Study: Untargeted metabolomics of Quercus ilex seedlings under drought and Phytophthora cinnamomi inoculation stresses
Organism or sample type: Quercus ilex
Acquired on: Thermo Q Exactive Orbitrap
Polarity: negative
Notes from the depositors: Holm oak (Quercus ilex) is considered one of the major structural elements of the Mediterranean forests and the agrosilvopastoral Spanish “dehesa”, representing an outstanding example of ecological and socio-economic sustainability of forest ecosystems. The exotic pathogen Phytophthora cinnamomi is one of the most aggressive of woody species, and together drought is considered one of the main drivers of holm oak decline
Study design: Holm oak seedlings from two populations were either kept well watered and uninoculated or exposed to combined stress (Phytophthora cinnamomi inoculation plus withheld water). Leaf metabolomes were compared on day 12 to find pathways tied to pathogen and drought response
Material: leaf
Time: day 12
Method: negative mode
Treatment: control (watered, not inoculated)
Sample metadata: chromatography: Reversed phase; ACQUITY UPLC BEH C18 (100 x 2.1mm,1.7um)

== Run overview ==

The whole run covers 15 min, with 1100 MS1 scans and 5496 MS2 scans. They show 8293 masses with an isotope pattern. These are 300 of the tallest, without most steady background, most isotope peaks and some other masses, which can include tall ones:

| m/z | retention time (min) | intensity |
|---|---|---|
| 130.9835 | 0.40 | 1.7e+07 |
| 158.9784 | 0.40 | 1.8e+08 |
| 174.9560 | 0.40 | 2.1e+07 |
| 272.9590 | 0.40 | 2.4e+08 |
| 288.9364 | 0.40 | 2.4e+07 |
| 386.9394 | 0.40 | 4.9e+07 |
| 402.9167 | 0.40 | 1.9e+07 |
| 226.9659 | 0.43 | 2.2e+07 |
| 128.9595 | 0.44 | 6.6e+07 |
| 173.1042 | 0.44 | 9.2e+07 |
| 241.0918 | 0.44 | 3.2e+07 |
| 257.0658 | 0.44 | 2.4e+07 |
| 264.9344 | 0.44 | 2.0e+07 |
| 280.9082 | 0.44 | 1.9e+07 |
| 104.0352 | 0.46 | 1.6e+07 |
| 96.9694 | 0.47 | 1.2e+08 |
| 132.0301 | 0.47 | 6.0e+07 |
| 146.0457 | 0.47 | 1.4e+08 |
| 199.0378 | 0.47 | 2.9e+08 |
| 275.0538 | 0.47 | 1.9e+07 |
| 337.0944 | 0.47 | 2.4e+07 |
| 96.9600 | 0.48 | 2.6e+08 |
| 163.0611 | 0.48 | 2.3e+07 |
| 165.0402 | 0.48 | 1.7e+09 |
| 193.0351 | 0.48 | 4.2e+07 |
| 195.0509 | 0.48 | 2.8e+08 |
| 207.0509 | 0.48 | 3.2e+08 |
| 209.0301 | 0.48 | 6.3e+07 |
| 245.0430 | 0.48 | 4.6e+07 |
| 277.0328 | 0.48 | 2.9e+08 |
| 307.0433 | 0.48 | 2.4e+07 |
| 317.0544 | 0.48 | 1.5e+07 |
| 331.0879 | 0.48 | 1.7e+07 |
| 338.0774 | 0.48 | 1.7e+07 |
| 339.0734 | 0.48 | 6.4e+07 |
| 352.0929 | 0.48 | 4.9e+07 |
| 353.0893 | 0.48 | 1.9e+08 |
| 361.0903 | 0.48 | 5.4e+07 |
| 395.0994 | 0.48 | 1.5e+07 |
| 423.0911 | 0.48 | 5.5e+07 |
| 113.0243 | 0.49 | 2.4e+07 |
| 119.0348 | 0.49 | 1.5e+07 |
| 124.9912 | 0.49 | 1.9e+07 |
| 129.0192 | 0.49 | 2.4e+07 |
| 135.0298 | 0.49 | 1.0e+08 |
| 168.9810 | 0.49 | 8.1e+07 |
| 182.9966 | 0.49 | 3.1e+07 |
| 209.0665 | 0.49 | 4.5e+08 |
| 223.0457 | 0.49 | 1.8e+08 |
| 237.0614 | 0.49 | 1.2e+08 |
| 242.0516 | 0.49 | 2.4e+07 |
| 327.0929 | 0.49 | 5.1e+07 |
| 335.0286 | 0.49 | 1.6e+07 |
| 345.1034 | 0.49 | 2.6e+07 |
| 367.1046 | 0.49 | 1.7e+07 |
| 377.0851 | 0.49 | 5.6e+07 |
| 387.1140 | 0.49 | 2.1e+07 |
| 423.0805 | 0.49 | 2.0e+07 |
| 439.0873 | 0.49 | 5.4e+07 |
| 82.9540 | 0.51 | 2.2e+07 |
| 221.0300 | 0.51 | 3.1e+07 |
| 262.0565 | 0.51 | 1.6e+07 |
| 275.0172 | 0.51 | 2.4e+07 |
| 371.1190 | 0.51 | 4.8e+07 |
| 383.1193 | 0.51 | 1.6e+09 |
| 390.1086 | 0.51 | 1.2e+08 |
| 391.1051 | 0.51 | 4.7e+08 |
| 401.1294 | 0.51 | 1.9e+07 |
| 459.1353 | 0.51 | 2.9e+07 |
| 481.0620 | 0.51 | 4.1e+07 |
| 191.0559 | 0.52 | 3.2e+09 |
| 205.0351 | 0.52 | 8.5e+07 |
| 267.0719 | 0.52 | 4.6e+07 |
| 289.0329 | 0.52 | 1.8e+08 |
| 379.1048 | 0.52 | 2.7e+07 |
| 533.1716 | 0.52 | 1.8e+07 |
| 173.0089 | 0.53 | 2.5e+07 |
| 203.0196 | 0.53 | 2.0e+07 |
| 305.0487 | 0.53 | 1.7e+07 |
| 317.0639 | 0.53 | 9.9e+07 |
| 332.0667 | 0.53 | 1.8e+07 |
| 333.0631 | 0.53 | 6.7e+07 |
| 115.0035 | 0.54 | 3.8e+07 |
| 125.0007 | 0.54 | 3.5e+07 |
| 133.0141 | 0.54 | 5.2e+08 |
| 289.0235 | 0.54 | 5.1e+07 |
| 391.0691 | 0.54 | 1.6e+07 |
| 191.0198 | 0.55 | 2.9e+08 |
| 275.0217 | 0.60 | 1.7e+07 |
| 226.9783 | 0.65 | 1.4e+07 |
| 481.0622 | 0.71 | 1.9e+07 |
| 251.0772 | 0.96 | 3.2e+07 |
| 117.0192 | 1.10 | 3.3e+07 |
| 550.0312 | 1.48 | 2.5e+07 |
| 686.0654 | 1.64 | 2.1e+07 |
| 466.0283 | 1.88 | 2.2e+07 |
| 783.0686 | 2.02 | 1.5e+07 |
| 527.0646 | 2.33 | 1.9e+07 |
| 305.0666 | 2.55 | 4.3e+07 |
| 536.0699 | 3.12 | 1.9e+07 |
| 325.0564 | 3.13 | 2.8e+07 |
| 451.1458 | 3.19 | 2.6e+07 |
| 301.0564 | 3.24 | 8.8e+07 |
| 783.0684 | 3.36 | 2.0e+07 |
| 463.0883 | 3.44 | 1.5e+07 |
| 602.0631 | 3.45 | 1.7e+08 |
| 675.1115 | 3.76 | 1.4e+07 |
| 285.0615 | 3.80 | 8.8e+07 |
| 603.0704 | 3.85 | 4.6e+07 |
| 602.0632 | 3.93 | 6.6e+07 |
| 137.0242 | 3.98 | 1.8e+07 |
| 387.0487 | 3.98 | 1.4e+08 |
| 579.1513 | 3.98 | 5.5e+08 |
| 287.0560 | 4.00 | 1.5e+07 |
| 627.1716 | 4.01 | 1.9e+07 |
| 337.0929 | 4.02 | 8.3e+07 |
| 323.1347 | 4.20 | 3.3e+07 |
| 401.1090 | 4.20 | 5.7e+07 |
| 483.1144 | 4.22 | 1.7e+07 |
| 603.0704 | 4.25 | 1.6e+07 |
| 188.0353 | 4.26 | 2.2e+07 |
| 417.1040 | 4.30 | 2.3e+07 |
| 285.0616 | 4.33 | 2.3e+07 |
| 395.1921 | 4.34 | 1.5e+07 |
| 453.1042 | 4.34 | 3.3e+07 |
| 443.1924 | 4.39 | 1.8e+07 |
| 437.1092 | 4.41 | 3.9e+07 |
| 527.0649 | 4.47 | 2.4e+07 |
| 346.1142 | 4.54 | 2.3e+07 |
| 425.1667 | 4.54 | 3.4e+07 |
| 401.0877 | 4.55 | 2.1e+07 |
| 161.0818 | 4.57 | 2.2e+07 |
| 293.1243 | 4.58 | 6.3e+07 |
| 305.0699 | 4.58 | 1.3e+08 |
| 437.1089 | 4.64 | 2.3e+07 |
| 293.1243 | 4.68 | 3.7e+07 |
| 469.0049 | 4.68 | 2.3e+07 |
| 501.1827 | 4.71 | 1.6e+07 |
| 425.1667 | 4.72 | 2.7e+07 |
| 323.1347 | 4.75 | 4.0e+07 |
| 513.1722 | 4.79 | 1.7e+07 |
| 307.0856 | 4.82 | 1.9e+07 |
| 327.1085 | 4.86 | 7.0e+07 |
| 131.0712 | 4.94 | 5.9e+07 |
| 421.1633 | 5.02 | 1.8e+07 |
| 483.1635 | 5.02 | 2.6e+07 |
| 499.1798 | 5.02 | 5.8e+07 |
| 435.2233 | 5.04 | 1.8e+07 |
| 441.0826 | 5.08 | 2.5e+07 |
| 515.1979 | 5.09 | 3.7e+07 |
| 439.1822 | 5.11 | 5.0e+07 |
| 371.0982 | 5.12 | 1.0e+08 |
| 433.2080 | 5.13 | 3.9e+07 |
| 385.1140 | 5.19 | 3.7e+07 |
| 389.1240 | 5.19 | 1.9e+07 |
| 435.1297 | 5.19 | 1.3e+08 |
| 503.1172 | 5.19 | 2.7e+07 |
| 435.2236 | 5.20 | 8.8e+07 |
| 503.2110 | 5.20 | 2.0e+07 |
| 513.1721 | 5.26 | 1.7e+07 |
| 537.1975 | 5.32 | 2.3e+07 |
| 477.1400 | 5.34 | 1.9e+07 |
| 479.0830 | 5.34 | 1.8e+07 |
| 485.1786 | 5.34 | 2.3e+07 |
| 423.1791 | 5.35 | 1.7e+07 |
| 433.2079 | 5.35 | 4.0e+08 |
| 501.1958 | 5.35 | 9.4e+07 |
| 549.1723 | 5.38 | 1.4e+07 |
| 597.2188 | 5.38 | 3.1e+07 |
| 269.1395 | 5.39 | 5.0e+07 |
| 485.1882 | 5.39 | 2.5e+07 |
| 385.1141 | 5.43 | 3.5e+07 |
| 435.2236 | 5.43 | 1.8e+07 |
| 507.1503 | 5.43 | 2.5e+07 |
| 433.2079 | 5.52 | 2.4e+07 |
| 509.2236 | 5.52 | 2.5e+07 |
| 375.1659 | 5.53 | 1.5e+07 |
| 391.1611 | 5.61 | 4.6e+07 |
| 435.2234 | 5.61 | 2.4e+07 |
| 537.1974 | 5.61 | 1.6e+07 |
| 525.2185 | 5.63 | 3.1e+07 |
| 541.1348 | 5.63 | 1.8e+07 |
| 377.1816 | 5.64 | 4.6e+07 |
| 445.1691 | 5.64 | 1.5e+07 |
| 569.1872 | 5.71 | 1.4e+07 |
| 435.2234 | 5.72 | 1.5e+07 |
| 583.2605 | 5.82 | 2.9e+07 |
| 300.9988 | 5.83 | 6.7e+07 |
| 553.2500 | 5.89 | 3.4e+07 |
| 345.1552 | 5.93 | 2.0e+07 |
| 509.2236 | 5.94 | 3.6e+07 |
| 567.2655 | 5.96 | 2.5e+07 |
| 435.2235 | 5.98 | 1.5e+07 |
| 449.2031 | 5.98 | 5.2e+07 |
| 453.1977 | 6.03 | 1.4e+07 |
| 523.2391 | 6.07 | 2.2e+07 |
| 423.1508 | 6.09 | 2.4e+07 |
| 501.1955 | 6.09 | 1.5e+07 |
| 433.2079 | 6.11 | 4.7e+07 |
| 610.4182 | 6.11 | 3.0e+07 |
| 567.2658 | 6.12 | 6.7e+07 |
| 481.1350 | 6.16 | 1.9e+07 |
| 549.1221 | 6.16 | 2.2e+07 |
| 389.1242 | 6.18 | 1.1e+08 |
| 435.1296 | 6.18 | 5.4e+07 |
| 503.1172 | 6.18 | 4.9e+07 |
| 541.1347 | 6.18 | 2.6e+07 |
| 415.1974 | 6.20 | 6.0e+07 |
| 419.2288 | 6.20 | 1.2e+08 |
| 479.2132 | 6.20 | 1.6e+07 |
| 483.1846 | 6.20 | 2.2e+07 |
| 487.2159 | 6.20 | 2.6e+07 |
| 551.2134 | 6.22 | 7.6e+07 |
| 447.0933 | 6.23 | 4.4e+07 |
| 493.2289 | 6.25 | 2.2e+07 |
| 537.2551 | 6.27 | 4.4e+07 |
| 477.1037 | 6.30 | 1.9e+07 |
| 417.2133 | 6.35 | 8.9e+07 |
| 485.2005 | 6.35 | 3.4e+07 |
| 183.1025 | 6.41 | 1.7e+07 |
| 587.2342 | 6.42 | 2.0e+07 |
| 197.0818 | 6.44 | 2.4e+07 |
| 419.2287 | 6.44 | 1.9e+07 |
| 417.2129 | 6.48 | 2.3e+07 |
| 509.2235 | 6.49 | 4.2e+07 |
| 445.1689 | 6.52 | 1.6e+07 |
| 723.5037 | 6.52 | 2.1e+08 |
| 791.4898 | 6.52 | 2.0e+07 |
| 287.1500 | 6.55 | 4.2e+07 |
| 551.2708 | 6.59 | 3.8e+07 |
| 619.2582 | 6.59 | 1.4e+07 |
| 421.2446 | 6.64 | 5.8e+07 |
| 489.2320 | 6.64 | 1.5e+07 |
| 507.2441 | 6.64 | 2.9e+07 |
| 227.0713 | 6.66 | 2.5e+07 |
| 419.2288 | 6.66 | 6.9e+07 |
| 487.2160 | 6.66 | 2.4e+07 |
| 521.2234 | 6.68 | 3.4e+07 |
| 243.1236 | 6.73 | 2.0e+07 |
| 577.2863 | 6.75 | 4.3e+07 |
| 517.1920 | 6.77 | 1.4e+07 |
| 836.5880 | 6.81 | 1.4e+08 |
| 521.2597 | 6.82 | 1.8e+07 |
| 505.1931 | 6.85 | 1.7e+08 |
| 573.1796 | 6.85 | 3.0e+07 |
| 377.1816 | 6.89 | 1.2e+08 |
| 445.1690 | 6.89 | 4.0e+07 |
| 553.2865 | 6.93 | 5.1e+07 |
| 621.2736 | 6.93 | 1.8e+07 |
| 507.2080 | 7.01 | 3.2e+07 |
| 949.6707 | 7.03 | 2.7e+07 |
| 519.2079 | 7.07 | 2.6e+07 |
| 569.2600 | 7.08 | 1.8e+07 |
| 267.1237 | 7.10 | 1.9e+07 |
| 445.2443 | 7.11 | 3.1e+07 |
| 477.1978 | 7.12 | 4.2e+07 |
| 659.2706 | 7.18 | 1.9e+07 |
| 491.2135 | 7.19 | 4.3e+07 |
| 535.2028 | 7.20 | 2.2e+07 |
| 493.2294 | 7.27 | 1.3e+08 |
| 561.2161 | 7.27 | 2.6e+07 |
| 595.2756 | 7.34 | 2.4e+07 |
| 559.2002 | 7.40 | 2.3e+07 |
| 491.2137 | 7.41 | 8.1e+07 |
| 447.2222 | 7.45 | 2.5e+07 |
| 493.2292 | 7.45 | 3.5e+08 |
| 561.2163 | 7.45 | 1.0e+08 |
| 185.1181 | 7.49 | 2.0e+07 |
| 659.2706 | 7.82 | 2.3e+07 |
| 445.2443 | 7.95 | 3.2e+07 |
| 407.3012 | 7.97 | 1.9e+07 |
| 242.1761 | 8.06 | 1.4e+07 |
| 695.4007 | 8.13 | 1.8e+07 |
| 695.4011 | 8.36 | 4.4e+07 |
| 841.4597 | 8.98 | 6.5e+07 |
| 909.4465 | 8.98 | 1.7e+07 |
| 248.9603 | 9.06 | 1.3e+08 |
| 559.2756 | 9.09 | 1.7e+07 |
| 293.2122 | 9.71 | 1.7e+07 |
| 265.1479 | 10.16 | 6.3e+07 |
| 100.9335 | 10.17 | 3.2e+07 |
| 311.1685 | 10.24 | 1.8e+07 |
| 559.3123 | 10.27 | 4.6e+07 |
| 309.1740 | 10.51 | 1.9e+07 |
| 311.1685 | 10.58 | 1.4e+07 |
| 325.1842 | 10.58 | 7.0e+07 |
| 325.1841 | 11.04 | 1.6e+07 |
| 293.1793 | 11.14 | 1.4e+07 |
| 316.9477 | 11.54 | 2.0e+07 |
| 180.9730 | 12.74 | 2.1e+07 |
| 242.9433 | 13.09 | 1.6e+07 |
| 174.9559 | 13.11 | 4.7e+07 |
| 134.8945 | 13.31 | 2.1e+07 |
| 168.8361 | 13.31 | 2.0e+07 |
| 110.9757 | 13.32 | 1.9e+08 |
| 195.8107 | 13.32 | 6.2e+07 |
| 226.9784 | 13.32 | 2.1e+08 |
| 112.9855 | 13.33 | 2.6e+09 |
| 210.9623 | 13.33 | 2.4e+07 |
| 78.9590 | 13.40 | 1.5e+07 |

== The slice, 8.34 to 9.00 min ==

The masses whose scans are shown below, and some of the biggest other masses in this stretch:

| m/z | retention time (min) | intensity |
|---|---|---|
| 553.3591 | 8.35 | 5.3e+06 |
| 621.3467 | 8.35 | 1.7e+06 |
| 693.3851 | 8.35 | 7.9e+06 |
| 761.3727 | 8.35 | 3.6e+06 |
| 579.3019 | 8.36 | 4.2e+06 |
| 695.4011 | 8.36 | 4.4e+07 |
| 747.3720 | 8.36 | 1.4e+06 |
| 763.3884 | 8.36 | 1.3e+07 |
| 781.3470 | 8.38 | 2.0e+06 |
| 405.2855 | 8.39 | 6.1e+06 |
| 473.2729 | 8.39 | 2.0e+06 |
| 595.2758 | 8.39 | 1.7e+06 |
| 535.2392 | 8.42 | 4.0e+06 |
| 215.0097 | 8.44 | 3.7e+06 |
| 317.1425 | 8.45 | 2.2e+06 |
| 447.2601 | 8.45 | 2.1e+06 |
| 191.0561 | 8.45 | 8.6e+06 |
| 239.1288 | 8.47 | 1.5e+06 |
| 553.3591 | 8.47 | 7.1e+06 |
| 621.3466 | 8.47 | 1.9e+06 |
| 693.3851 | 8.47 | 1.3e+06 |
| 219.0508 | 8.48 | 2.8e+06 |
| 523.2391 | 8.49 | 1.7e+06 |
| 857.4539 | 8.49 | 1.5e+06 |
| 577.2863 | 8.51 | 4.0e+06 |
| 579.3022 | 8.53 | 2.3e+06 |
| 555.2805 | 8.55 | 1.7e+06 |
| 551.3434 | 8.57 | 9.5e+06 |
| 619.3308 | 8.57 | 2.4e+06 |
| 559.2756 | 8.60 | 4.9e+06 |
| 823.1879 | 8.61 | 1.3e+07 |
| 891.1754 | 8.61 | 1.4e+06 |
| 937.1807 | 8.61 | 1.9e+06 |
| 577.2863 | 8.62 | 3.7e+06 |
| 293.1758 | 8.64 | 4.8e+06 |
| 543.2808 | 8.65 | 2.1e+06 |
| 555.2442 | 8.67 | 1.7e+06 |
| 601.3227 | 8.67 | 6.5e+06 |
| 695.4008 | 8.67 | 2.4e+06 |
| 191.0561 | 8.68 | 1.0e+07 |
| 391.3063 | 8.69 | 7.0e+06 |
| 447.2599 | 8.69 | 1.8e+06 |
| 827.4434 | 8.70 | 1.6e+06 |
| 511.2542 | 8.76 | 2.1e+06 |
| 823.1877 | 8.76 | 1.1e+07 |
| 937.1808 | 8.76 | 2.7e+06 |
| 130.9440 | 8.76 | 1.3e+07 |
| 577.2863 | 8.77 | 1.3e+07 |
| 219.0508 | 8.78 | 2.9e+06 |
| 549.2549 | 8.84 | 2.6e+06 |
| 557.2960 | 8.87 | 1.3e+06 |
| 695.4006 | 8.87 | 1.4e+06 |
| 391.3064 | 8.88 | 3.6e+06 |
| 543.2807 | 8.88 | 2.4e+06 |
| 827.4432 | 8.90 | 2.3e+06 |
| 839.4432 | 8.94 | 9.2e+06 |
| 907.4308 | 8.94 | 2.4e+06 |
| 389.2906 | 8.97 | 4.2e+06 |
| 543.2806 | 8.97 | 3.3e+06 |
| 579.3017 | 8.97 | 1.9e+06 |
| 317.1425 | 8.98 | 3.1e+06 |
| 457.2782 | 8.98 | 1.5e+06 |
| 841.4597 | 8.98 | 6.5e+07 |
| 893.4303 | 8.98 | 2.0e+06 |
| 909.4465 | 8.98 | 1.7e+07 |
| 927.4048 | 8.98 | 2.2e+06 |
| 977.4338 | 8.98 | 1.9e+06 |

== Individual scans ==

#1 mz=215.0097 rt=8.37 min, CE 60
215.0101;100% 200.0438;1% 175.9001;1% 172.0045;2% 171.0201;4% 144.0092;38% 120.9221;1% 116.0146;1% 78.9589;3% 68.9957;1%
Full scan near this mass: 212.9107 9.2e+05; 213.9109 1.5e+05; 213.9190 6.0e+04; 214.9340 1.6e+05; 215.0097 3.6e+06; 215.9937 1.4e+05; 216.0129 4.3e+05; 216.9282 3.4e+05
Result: Ion C10H3N2O4-, likely [M-H]- of C10H4N2O4; structure open.
Ranked candidates for C10H4N2O4 [M-H]-: pyrrolo[3,4-f]isoindole-1,3,5,7-tetrone, O=c1[nH]c(=O)c2cc3c(=O)[nH]c(=O)c3cc12: 0.49; pyrrolo[3,4-e]isoindole-1,3,6,8-tetrone, O=c1[nH]c(=O)c2c1ccc1c(=O)[nH]c(=O)c12: 0.11; 3,5-diiminofuro[3,4-f][2]benzofuran-1,7-dione, N=c1oc(=O)c2cc3c(=O)oc(=N)c3cc12: 0.04; not listed: 0.36

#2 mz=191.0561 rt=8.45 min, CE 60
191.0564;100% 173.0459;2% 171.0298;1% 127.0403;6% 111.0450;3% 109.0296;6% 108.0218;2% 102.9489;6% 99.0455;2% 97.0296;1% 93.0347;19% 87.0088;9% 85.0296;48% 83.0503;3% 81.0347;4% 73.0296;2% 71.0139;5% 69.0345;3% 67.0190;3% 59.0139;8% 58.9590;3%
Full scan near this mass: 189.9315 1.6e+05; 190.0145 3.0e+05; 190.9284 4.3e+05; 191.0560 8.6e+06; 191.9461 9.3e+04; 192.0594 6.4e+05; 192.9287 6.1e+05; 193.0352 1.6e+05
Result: Quinic acid, C7H12O6, [M-H]-, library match (level 2). SMILES O=C(O)C1(O)CC(O)C(O)C(O)C1.
Fragment ions: 191.0564: C7H11O6- precursor; 173.0459: C7H9O5- loss of H2O; 127.0403: C6H7O3- loss of CH2O2 + H2O; 111.0450: C6H7O2- loss of CH4O4; 109.0296: C6H5O2-; 99.0455: C5H7O2- loss of C2H4O4; 97.0296: C5H5O2- loss of C2H6O4; 93.0347: C6H5O-; 87.0088: C3H3O3-; 85.0296: C4H5O2-; 83.0503: C5H7O-; 81.0347: C5H5O-; 73.0296: C3H5O2-; 71.0139: C3H3O2-; 69.0345: C4H5O-; 67.0190: C4H3O-; 59.0139: C2H3O2- acetate or sugar cross-ring ion

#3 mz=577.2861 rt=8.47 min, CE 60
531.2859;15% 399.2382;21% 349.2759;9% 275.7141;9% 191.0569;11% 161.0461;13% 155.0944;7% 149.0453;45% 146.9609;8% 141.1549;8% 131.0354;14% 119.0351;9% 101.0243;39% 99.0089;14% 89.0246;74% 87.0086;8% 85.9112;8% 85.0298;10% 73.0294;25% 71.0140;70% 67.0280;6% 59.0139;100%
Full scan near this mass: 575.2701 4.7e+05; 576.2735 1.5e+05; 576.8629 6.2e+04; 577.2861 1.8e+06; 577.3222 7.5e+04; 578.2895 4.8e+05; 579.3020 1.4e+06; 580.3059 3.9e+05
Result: Level 3: related to the [M+HCOO]- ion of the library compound, CC12CCC(C(OC3OC(COC4OCC(O)(CO)C4O)C(O)C(O)C3O)C1)C(C)(C)O2, with +C5H8 (+68.0626 Da). So [M+HCOO]- of C26H44O11. The scaffold is a hypothesis.
Fragment ions: 399.2382: C21H35O7-; 191.0569: C7H11O6-; 161.0461: C6H9O5-; 149.0453: C5H9O5-; 131.0354: C5H7O4-; 119.0351: C4H7O4-; 101.0243: C4H5O3-; 99.0089: C4H3O3-; 89.0246: C3H5O3-; 87.0086: C3H3O3-; 85.0298: C4H5O2-; 73.0294: C3H5O2-; 71.0140: C3H3O2-; 59.0139: C2H3O2-

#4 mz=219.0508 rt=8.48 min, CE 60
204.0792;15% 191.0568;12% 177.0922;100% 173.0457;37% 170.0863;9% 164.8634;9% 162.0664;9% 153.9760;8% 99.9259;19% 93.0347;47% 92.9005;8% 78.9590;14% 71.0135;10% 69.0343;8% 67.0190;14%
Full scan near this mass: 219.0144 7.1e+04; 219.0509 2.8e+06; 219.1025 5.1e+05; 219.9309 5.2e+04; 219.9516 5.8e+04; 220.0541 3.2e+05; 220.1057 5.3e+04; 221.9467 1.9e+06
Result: Composition C8H11O7-; not identified further.

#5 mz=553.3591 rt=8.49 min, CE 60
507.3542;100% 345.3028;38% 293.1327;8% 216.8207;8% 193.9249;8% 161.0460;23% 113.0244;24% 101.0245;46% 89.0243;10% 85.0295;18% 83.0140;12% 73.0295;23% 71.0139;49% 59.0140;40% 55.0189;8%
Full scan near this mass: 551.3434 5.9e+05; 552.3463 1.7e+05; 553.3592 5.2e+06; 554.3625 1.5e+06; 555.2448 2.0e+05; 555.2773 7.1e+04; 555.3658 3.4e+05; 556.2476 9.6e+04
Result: Composition C27H53O11-; not identified further.
Fragment ions: 507.3542: C26H51O9- loss of CH2O2; 161.0460: C6H9O5-; 113.0244: C5H5O3-; 101.0245: C4H5O3-; 89.0243: C3H5O3-; 85.0295: C4H5O2-; 83.0140: C4H3O2-; 73.0295: C3H5O2-; 71.0139: C3H3O2-; 59.0140: C2H3O2-; 55.0189: C3H3O-

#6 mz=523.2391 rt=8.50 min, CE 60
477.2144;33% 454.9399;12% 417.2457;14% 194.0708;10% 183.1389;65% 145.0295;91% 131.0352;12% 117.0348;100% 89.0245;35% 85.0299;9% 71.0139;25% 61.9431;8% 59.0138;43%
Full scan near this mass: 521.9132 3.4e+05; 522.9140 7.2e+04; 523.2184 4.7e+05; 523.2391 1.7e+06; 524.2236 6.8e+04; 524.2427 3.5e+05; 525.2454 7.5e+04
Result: Tentative composition C23H39O13-.
Fragment ions: 183.1389: C11H19O2-; 145.0295: C9H5O2-; 131.0352: C5H7O4-; 117.0348: C8H5O-; 89.0245: C3H5O3-; 85.0299: C4H5O2-; 71.0139: C3H3O2-; 59.0138: C2H3O2-

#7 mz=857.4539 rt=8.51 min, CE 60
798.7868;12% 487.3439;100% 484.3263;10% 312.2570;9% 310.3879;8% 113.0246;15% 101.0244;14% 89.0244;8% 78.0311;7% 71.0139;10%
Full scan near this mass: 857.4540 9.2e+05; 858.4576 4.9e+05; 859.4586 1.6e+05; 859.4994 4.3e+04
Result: Tentatively CC1(C)CCC2(C(=O)OC3OC(COC4OC(CO)C(O)C(O)C4O)C(O)C(O)C3O)CCC3(C)C(=CCC4C5(C)CC(O)C(O)C(C)(CO)C5CCC43C)C2C1 or a related isomer (C42H68O15, [M+HCOO]-).
Fragment ions: 487.3439: C30H47O5-; 113.0246: C5H5O3-; 101.0244: C4H5O3-; 89.0244: C3H5O3-; 71.0139: C3H3O2-

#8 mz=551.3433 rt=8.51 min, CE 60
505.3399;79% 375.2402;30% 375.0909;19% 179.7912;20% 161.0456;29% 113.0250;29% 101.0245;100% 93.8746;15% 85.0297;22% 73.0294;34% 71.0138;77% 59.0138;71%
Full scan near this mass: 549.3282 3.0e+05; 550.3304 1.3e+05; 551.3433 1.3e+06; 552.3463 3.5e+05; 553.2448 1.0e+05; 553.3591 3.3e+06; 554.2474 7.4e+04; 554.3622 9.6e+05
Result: Composition C27H51O11-; not identified further.
Fragment ions: 505.3399: C26H49O9- loss of CH2O2; 375.2402: C19H35O7-; 161.0456: C6H9O5-; 113.0250: C5H5O3-; 101.0245: C4H5O3-; 85.0297: C4H5O2-; 73.0294: C3H5O2-; 71.0138: C3H3O2-; 59.0138: C2H3O2-

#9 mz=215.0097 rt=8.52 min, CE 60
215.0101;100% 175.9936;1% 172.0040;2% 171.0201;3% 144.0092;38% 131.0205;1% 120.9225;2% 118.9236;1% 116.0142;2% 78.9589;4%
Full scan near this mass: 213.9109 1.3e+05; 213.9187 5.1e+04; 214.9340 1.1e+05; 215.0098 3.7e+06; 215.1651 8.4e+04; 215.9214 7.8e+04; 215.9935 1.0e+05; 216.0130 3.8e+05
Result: Ion C10H3N2O4-, likely [M-H]- of C10H4N2O4; structure open.
Ranked candidates for C10H4N2O4 [M-H]-: pyrrolo[3,4-f]isoindole-1,3,5,7-tetrone, O=c1[nH]c(=O)c2cc3c(=O)[nH]c(=O)c3cc12: 0.49; pyrrolo[3,4-e]isoindole-1,3,6,8-tetrone, O=c1[nH]c(=O)c2c1ccc1c(=O)[nH]c(=O)c12: 0.11; 3,5-diiminofuro[3,4-f][2]benzofuran-1,7-dione, N=c1oc(=O)c2cc3c(=O)oc(=N)c3cc12: 0.04; not listed: 0.36

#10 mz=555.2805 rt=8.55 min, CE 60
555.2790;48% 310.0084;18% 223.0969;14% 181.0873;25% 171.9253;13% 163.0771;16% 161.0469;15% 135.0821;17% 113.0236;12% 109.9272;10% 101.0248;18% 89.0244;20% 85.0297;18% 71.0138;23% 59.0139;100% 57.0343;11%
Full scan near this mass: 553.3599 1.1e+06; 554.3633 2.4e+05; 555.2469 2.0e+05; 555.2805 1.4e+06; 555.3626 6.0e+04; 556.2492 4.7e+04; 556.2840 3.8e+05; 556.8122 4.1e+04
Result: Tentative composition C28H43O11-.
Fragment ions: 555.2790: C28H43O11- precursor; 223.0969: C12H15O4-; 181.0873: C10H13O3-; 163.0771: C10H11O2-; 135.0821: C9H11O-; 113.0236: C5H5O3-; 101.0248: C4H5O3-; 89.0244: C3H5O3-; 85.0297: C4H5O2-; 71.0138: C3H3O2-; 59.0139: C2H3O2-; 57.0343: C3H5O-

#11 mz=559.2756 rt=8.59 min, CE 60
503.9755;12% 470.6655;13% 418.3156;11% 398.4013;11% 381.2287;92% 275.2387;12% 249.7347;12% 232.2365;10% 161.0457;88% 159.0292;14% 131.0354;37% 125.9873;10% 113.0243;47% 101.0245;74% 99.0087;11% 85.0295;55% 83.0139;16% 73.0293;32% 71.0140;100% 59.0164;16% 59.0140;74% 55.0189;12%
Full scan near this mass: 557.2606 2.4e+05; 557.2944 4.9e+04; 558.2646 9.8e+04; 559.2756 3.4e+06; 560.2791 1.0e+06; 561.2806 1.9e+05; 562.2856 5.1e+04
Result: Composition C27H43O12-; not identified further. Likely class: Prenol lipids.
Fragment ions: 381.2287: C21H33O6-; 275.2387: C19H31O-; 161.0457: C6H9O5-; 159.0292: C6H7O5-; 131.0354: C5H7O4-; 113.0243: C5H5O3-; 101.0245: C4H5O3-; 99.0087: C4H3O3-; 85.0295: C4H5O2-; 83.0139: C4H3O2-; 73.0293: C3H5O2-; 71.0140: C3H3O2-; 59.0140: C2H3O2-; 55.0189: C3H3O-

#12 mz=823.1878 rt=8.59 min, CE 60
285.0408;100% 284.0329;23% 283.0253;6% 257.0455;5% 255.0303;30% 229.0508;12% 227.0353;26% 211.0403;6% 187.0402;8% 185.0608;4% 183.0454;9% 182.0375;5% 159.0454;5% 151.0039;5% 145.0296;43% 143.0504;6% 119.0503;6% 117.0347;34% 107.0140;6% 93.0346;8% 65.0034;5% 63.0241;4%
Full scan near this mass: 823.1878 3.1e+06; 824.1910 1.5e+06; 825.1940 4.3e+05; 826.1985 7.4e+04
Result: Tentatively CC(=O)OC1C(COC(=O)C=Cc2ccc(O)cc2)OC(Oc2c(-c3ccc(O)cc3)oc3cc(O)cc(O)c3c2=O)C(OC(=O)C=Cc2ccc(O)cc2)C1OC(C)=O or a related isomer (C43H36O17, [M-H]-). Likely class: Flavonoids.
Ranked candidates for C43H36O17 [M-H]-: CC(=O)OC1C(COC(=O)C=Cc2ccc(O)cc2)OC(Oc2c(-c3ccc(O)cc3)oc3cc(O)cc(O)c3c2=O)C(OC(=O)C=Cc2ccc(O)cc2)C1OC(C)=O: 0.22; CC(=O)OCC1OC(Oc2c(-c3ccc(O)cc3)oc3cc(O)cc(O)c3c2=O)C(OC(=O)C=Cc2ccc(O)cc2)C(OC(C)=O)C1OC(=O)C=Cc1ccc(O)cc1: 0.11; CC(=O)OC1C(Oc2c(-c3ccc(O)cc3)oc3cc(O)cc(O)c3c2=O)OC(COC(=O)C=Cc2ccc(O)cc2)C(OC(=O)C=Cc2ccc(O)cc2)C1OC(C)=O: 0.09; not listed: 0.58
Fragment ions: 285.0408: C15H9O6-; 284.0329: C15H8O6-•; 257.0455: C14H9O5-; 229.0508: C13H9O4-; 227.0353: C13H7O4-; 211.0403: C13H7O3-; 187.0402: C11H7O3-; 185.0608: C12H9O2-; 183.0454: C12H7O2-; 159.0454: C10H7O2-; 145.0296: C9H5O2-; 143.0504: C10H7O-; 119.0503: C8H7O-; 117.0347: C8H5O-; 93.0346: C6H5O-; 65.0034: C4HO-; 63.0241: C5H3-

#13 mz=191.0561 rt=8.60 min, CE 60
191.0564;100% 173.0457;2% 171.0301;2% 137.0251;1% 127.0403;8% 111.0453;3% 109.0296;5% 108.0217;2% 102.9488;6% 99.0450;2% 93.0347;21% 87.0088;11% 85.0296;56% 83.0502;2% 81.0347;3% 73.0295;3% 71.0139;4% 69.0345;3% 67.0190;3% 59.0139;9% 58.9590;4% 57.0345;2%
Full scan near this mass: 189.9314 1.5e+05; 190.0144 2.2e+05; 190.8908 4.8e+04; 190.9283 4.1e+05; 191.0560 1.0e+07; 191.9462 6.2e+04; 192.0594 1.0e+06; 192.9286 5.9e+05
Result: C7H12O6, seen as [M-H]-. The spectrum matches Quinic acid, C1(O)C(O)CC(O)(C(=O)O)CC1O (MSI level 2).
Fragment ions: 191.0564: C7H11O6- precursor; 173.0457: C7H9O5- loss of H2O; 137.0251: C7H5O3- loss of 3 H2O; 127.0403: C6H7O3- loss of CH2O2 + H2O; 111.0453: C6H7O2- loss of CH4O4; 109.0296: C6H5O2-; 99.0450: C5H7O2- loss of C2H4O4; 93.0347: C6H5O-; 87.0088: C3H3O3-; 85.0296: C4H5O2-; 83.0502: C5H7O-; 81.0347: C5H5O-; 73.0295: C3H5O2-; 71.0139: C3H3O2-; 69.0345: C4H5O-; 67.0190: C4H3O-; 59.0139: C2H3O2- acetate or sugar cross-ring ion; 57.0345: C3H5O-

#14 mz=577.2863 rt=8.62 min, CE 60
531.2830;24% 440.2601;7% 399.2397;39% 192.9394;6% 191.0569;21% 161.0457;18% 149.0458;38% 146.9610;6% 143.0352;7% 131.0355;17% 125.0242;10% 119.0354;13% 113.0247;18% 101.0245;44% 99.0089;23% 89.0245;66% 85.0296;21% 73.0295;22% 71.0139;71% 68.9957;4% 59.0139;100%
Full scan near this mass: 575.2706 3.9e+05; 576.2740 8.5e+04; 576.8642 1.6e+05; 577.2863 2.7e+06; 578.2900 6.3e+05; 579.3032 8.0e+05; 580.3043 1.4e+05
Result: Level 3: related to the [M+HCOO]- ion of a known compound, CC12CCC(C(OC3OC(COC4OCC(O)(CO)C4O)C(O)C(O)C3O)C1)C(C)(C)O2, with +C5H8 (+68.0626 Da). That gives C26H44O11 ([M+HCOO]-). The formula is firmer than the structure.
Fragment ions: 531.2830: C26H43O11- loss of CH2O2; 399.2397: C21H35O7-; 191.0569: C7H11O6-; 161.0457: C6H9O5-; 149.0458: C5H9O5-; 143.0352: C6H7O4-; 131.0355: C5H7O4-; 125.0242: C6H5O3-; 119.0354: C4H7O4-; 113.0247: C5H5O3-; 101.0245: C4H5O3-; 99.0089: C4H3O3-; 89.0245: C3H5O3-; 85.0296: C4H5O2-; 73.0295: C3H5O2-; 71.0139: C3H3O2-; 59.0139: C2H3O2-

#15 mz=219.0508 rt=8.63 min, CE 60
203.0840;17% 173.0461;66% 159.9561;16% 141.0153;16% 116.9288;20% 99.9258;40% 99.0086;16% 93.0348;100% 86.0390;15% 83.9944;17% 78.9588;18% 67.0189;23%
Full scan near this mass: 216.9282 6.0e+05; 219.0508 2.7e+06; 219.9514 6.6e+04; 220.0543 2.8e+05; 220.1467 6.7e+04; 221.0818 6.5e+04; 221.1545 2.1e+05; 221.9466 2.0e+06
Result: Composition C8H11O7-; not identified further.
Fragment ions: 173.0461: C7H9O5- loss of CH2O2; 99.0086: C4H3O3-; 93.0348: C6H5O-; 67.0189: C4H3O-

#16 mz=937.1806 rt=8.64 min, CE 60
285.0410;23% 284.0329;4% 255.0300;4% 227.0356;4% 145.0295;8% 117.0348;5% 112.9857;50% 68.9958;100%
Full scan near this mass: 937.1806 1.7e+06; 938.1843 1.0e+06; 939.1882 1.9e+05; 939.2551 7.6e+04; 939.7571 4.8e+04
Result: Comes out with scan 12, and together they fit one molecule, C43H36O17, as [M-H]- there and [M+CF3COO]- here. The ion is then C45H36F3O19-.
Fragment ions: 145.0295: C9H5O2-; 117.0348: C8H5O-; 112.9857: C2F3O2-; 68.9958: CF3-

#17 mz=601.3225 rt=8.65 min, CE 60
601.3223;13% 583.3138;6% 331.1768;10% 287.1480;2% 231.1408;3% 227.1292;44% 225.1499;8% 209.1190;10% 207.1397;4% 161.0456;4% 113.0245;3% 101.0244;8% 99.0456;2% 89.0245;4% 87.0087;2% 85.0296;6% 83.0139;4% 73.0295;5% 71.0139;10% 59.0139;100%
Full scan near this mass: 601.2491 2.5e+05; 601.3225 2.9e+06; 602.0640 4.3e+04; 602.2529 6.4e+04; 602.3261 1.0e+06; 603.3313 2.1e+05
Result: Ion C30H49O12-, likely [M-H]- of C30H50O12; structure open.
Fragment ions: 601.3223: C30H49O12- precursor; 583.3138: C30H47O11- loss of H2O; 331.1768: C16H27O7-; 227.1292: C12H19O4-; 225.1499: C13H21O3-; 209.1190: C12H17O3-; 161.0456: C6H9O5-; 101.0244: C4H5O3-; 85.0296: C4H5O2-; 73.0295: C3H5O2-; 71.0139: C3H3O2-; 59.0139: C2H3O2-

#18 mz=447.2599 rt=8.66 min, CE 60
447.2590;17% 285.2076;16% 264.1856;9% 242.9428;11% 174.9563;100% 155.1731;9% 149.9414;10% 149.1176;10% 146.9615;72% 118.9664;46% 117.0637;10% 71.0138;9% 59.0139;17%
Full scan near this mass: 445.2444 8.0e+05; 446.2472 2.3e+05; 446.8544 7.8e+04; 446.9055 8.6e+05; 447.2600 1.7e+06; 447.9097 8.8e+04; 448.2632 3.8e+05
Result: Neutral losses: C6H10O5 to 285.2076. Low-mass fragments fit 71.0138 C3H3O2-, 59.0139 C2H3O2-. No formula scored well. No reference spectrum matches.

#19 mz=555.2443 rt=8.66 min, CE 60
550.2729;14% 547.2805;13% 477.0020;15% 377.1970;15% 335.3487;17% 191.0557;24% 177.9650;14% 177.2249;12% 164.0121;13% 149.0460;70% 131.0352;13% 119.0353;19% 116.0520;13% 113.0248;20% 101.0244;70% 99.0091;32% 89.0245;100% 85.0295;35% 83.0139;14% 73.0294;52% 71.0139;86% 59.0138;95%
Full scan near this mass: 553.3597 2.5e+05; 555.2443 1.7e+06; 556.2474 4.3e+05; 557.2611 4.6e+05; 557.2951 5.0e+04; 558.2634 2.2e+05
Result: Composition C27H39O12-; not identified further.
Fragment ions: 377.1970: C21H29O6-; 191.0557: C7H11O6-; 149.0460: C5H9O5-; 131.0352: C5H7O4-; 119.0353: C4H7O4-; 113.0248: C5H5O3-; 101.0244: C4H5O3-; 99.0091: C4H3O3-; 89.0245: C3H5O3-; 85.0295: C4H5O2-; 83.0139: C4H3O2-; 73.0294: C3H5O2-; 71.0139: C3H3O2-; 59.0138: C2H3O2-

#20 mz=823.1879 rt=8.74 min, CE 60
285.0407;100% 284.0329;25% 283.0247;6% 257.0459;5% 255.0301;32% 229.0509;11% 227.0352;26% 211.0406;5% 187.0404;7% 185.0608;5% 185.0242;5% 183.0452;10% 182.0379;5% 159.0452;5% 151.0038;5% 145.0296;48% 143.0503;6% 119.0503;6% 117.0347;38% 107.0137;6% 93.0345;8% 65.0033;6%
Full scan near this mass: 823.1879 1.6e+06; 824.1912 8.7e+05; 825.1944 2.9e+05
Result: Tentatively CC(=O)OC1C(COC(=O)C=Cc2ccc(O)cc2)OC(Oc2c(-c3ccc(O)cc3)oc3cc(O)cc(O)c3c2=O)C(OC(=O)C=Cc2ccc(O)cc2)C1OC(C)=O or a related isomer (C43H36O17, [M-H]-).
Ranked candidates for C43H36O17 [M-H]-: CC(=O)OC1C(COC(=O)C=Cc2ccc(O)cc2)OC(Oc2c(-c3ccc(O)cc3)oc3cc(O)cc(O)c3c2=O)C(OC(=O)C=Cc2ccc(O)cc2)C1OC(C)=O: 0.22; CC(=O)OCC1OC(Oc2c(-c3ccc(O)cc3)oc3cc(O)cc(O)c3c2=O)C(OC(=O)C=Cc2ccc(O)cc2)C(OC(C)=O)C1OC(=O)C=Cc1ccc(O)cc1: 0.11; CC(=O)OC1C(Oc2c(-c3ccc(O)cc3)oc3cc(O)cc(O)c3c2=O)OC(COC(=O)C=Cc2ccc(O)cc2)C(OC(=O)C=Cc2ccc(O)cc2)C1OC(C)=O: 0.09; not listed: 0.58
Fragment ions: 285.0407: C15H9O6-; 284.0329: C15H8O6-•; 257.0459: C14H9O5-; 229.0509: C13H9O4-; 227.0352: C13H7O4-; 211.0406: C13H7O3-; 187.0404: C11H7O3-; 185.0608: C12H9O2-; 183.0452: C12H7O2-; 159.0452: C10H7O2-; 145.0296: C9H5O2-; 143.0503: C10H7O-; 119.0503: C8H7O-; 117.0347: C8H5O-; 93.0345: C6H5O-; 65.0033: C4HO-

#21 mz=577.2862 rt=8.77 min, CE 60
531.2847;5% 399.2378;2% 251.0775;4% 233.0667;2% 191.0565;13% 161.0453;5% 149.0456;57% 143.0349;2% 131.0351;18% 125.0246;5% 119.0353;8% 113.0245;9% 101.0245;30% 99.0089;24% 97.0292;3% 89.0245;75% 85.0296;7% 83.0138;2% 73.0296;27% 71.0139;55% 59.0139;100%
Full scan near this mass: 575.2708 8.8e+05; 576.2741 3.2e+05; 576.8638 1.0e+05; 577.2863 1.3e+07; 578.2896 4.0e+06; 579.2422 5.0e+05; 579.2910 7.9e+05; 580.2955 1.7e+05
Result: Composition C27H45O13-; not identified further.
Fragment ions: 191.0565: C7H11O6-; 161.0453: C6H9O5-; 149.0456: C5H9O5-; 131.0351: C5H7O4-; 125.0246: C6H5O3-; 119.0353: C4H7O4-; 113.0245: C5H5O3-; 101.0245: C4H5O3-; 99.0089: C4H3O3-; 89.0245: C3H5O3-; 85.0296: C4H5O2-; 73.0296: C3H5O2-; 71.0139: C3H3O2-; 59.0139: C2H3O2-

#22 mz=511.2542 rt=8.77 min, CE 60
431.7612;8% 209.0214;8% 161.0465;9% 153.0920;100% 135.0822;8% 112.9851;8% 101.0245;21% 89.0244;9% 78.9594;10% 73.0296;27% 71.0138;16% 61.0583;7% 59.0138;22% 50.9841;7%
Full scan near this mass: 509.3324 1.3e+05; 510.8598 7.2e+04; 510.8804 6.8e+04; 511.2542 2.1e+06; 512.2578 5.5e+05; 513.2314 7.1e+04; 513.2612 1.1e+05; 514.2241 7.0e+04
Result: Tentative composition C26H39O10-.
Fragment ions: 161.0465: C6H9O5-; 153.0920: C9H13O2-; 135.0822: C9H11O-; 101.0245: C4H5O3-; 89.0244: C3H5O3-; 73.0296: C3H5O2-; 71.0138: C3H3O2-; 59.0138: C2H3O2-

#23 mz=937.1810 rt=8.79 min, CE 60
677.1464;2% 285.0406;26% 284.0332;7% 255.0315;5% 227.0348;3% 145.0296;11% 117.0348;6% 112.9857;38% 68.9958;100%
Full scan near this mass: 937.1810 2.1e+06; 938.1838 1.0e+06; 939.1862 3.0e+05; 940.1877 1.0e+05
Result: Comes out with scan 20, and the two masses fit one molecule, C43H36O17, as [M-H]- there and [M+CF3COO]- here. The ion is then C45H36F3O19-.
Fragment ions: 285.0406: C15H9O6-; 145.0296: C9H5O2-; 117.0348: C8H5O-; 112.9857: C2F3O2-; 68.9958: CF3-

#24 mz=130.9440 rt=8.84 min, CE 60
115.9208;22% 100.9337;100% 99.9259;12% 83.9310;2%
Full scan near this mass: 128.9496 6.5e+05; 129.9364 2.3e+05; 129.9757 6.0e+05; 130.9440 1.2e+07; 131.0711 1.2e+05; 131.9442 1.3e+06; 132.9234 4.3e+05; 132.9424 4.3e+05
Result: Reads as inorganic or metal-containing ion.

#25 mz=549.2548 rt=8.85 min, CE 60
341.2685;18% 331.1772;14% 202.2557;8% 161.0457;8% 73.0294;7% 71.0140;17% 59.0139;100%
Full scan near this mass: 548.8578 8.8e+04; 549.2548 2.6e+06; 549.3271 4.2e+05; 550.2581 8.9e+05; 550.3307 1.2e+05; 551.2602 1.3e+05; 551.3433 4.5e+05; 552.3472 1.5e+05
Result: Composition C25H41O13-; not identified further.
Fragment ions: 331.1772: C16H27O7-; 161.0457: C6H9O5-; 73.0294: C3H5O2-; 71.0140: C3H3O2-; 59.0139: C2H3O2-

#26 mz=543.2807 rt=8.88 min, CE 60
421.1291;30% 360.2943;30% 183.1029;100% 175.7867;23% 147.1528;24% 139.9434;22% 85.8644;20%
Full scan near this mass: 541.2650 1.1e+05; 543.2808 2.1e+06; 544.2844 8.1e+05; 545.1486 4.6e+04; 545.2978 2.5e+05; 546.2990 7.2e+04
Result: Tentative composition C27H43O11-. Some main peaks are unassigned, so the spectrum may be mixed.

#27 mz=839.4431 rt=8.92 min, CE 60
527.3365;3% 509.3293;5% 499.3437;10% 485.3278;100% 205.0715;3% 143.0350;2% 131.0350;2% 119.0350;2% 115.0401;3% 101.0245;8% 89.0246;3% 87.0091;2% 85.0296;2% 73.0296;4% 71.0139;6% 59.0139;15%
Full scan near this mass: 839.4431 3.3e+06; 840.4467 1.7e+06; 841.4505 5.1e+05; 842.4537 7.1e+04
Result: Ion C43H67O16-, likely [M+HCOO]- of C42H66O14; structure open.
Ranked candidates for C42H66O14 [M+HCOO]-: CC1OC(OC2C(OC(=O)C34CCC(C)(C)C(O)C3C3=CCC5C6(C)CC(O)C(=O)C(C)(C)C6CCC5(C)C3(C)CC4)OC(CO)C(O)C2O)C(O)C(O)C1O (in silico): 0.13; CC1OC(OC2C(CO)OC(OC(=O)C34CCC(C)(C)C(O)C3C3=CCC5C6(C)CC(O)C(=O)C(C)(C)C6CCC5(C)C3(C)CC4)C(O)C2O)C(O)C(O)C1O: 0.12; not listed: 0.75
Fragment ions: 499.3437: C31H47O5-; 485.3278: C30H45O5-; 101.0245: C4H5O3-; 73.0296: C3H5O2-; 71.0139: C3H3O2-; 59.0139: C2H3O2-

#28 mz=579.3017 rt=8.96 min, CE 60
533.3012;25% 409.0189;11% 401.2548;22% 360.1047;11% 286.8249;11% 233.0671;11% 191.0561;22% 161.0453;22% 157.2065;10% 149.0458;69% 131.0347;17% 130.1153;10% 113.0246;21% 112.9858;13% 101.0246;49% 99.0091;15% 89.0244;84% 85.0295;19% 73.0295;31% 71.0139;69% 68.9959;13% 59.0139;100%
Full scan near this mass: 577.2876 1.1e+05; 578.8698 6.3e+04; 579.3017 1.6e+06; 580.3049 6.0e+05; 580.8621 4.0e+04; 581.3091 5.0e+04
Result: Tentative composition C27H47O13-.
Fragment ions: 401.2548: C21H37O7-; 233.0671: C9H13O7-; 191.0561: C7H11O6-; 161.0453: C6H9O5-; 149.0458: C5H9O5-; 131.0347: C5H7O4-; 113.0246: C5H5O3-; 101.0246: C4H5O3-; 99.0091: C4H3O3-; 89.0244: C3H5O3-; 85.0295: C4H5O2-; 73.0295: C3H5O2-; 71.0139: C3H3O2-; 59.0139: C2H3O2-

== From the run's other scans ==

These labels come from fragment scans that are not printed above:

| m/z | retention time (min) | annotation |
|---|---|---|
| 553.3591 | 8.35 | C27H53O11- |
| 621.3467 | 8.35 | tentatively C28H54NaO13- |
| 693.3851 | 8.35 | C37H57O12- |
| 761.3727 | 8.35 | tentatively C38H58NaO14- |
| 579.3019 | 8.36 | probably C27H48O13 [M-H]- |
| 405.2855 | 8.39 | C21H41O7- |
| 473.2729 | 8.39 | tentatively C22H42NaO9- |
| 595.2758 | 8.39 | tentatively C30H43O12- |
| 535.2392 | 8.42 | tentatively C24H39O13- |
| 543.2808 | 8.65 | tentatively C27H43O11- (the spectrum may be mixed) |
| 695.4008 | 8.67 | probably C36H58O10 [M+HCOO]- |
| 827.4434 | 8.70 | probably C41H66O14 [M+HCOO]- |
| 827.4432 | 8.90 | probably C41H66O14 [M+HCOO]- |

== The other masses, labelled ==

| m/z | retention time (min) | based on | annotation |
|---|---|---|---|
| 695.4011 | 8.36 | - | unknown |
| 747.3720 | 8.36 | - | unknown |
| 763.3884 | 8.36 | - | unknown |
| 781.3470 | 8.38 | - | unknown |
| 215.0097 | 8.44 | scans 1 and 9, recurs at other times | probably C10H4N2O4 [M-H]- (perhaps background, or a peak's tail) |
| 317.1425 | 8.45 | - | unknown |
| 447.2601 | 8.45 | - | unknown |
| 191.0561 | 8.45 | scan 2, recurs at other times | putatively Quinic acid, C7H12O6 [M-H]- (perhaps background, or a peak's tail) |
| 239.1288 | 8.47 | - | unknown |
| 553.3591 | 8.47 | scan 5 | C27H53O11- |
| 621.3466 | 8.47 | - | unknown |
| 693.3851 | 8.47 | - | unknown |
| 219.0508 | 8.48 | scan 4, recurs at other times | probably C8H11O7- (perhaps background, or a peak's tail) |
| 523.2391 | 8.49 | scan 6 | tentatively C23H39O13- |
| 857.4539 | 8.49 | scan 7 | tentatively CC1(C)CCC2(C(=O)OC3OC(COC4OC(CO)C(O)C(O)C4O)C(O)C(O)C3O)CCC3(C)C(=CCC4C5(C)CC(O)C(O)C(C)(CO)C5CCC43C)C2C1 or an isomer, C42H68O15 [M+HCOO]- |
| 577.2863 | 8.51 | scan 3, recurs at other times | probably C26H44O11 [M+HCOO]- (perhaps background, or a peak's tail) |
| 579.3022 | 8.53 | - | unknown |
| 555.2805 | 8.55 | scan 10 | tentatively C28H43O11- |
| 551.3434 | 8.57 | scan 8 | C27H51O11- |
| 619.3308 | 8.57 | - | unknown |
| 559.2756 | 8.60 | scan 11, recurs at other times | C27H43O12- (perhaps background, or a peak's tail) |
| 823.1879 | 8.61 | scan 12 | tentatively CC(=O)OC1C(COC(=O)C=Cc2ccc(O)cc2)OC(Oc2c(-c3ccc(O)cc3)oc3cc(O)cc(O)c3c2=O)C(OC(=O)C=Cc2ccc(O)cc2)C1OC(C)=O or an isomer, C43H36O17 [M-H]- |
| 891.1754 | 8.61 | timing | probably [M-H+HCOONa]- of the molecule that gives 823.1879 (C43H36O17) |
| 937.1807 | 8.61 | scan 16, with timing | probably [M+CF3COO]- of the molecule that gives 823.1879 (C43H36O17) |
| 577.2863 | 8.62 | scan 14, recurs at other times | probably C26H44O11 [M+HCOO]- (perhaps background, or a peak's tail) |
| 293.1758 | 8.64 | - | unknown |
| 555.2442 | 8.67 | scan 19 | C27H39O12- |
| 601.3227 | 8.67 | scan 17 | probably C30H50O12 [M-H]- |
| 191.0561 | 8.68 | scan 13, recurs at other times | putatively Quinic acid, C7H12O6 [M-H]- (perhaps background, or a peak's tail) |
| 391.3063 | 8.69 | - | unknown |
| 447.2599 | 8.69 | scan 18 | unknown |
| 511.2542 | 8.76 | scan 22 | tentatively C26H39O10- |
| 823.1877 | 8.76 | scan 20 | tentatively CC(=O)OC1C(COC(=O)C=Cc2ccc(O)cc2)OC(Oc2c(-c3ccc(O)cc3)oc3cc(O)cc(O)c3c2=O)C(OC(=O)C=Cc2ccc(O)cc2)C1OC(C)=O or an isomer, C43H36O17 [M-H]- |
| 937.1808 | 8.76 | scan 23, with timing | probably [M+CF3COO]- of the molecule that gives 823.1877 (C43H36O17) |
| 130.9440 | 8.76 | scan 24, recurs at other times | probably an inorganic or metal-containing ion (perhaps background, or a peak's tail) |
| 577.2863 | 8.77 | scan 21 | C27H45O13- |
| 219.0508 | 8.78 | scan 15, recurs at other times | C8H11O7- (perhaps background, or a peak's tail) |
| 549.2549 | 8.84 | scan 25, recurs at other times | C25H41O13- (perhaps background, or a peak's tail) |
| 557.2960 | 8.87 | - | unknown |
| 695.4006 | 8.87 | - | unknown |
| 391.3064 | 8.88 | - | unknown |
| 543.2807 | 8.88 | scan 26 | tentatively C27H43O11- (the spectrum may be mixed) |
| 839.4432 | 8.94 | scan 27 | probably C42H66O14 [M+HCOO]- |
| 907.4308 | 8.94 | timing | probably [M+HCOO+HCOONa]- of the molecule that gives 839.4432 (C42H66O14) |
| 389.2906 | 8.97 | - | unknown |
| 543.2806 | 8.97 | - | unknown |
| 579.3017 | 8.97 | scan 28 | tentatively C27H47O13- |
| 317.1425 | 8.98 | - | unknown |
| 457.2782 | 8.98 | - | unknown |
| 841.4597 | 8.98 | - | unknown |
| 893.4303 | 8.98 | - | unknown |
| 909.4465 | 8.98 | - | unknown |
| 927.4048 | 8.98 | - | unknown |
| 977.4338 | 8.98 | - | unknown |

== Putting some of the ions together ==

- At 8.61 min, 3 masses probably come from one molecule, tentatively CC(=O)OC1C(COC(=O)C=Cc2ccc(O)cc2)OC(Oc2c(-c3ccc(O)cc3)oc3cc(O)cc(O)c3c2=O)C(OC(=O)C=Cc2ccc(O)cc2)C1OC(C)=O or an isomer (C43H36O17): 823.1879 [M-H]-, 891.1754 [M-H+HCOONa]- and 937.1807 [M+CF3COO]-.
- At 8.76 min, 2 masses probably come from one molecule, tentatively CC(=O)OC1C(COC(=O)C=Cc2ccc(O)cc2)OC(Oc2c(-c3ccc(O)cc3)oc3cc(O)cc(O)c3c2=O)C(OC(=O)C=Cc2ccc(O)cc2)C1OC(C)=O or an isomer (C43H36O17): 823.1877 [M-H]- and 937.1808 [M+CF3COO]-.
- At 8.94 min, 2 masses probably come from one molecule, C42H66O14: 839.4432 [M+HCOO]- and 907.4308 [M+HCOO+HCOONa]-.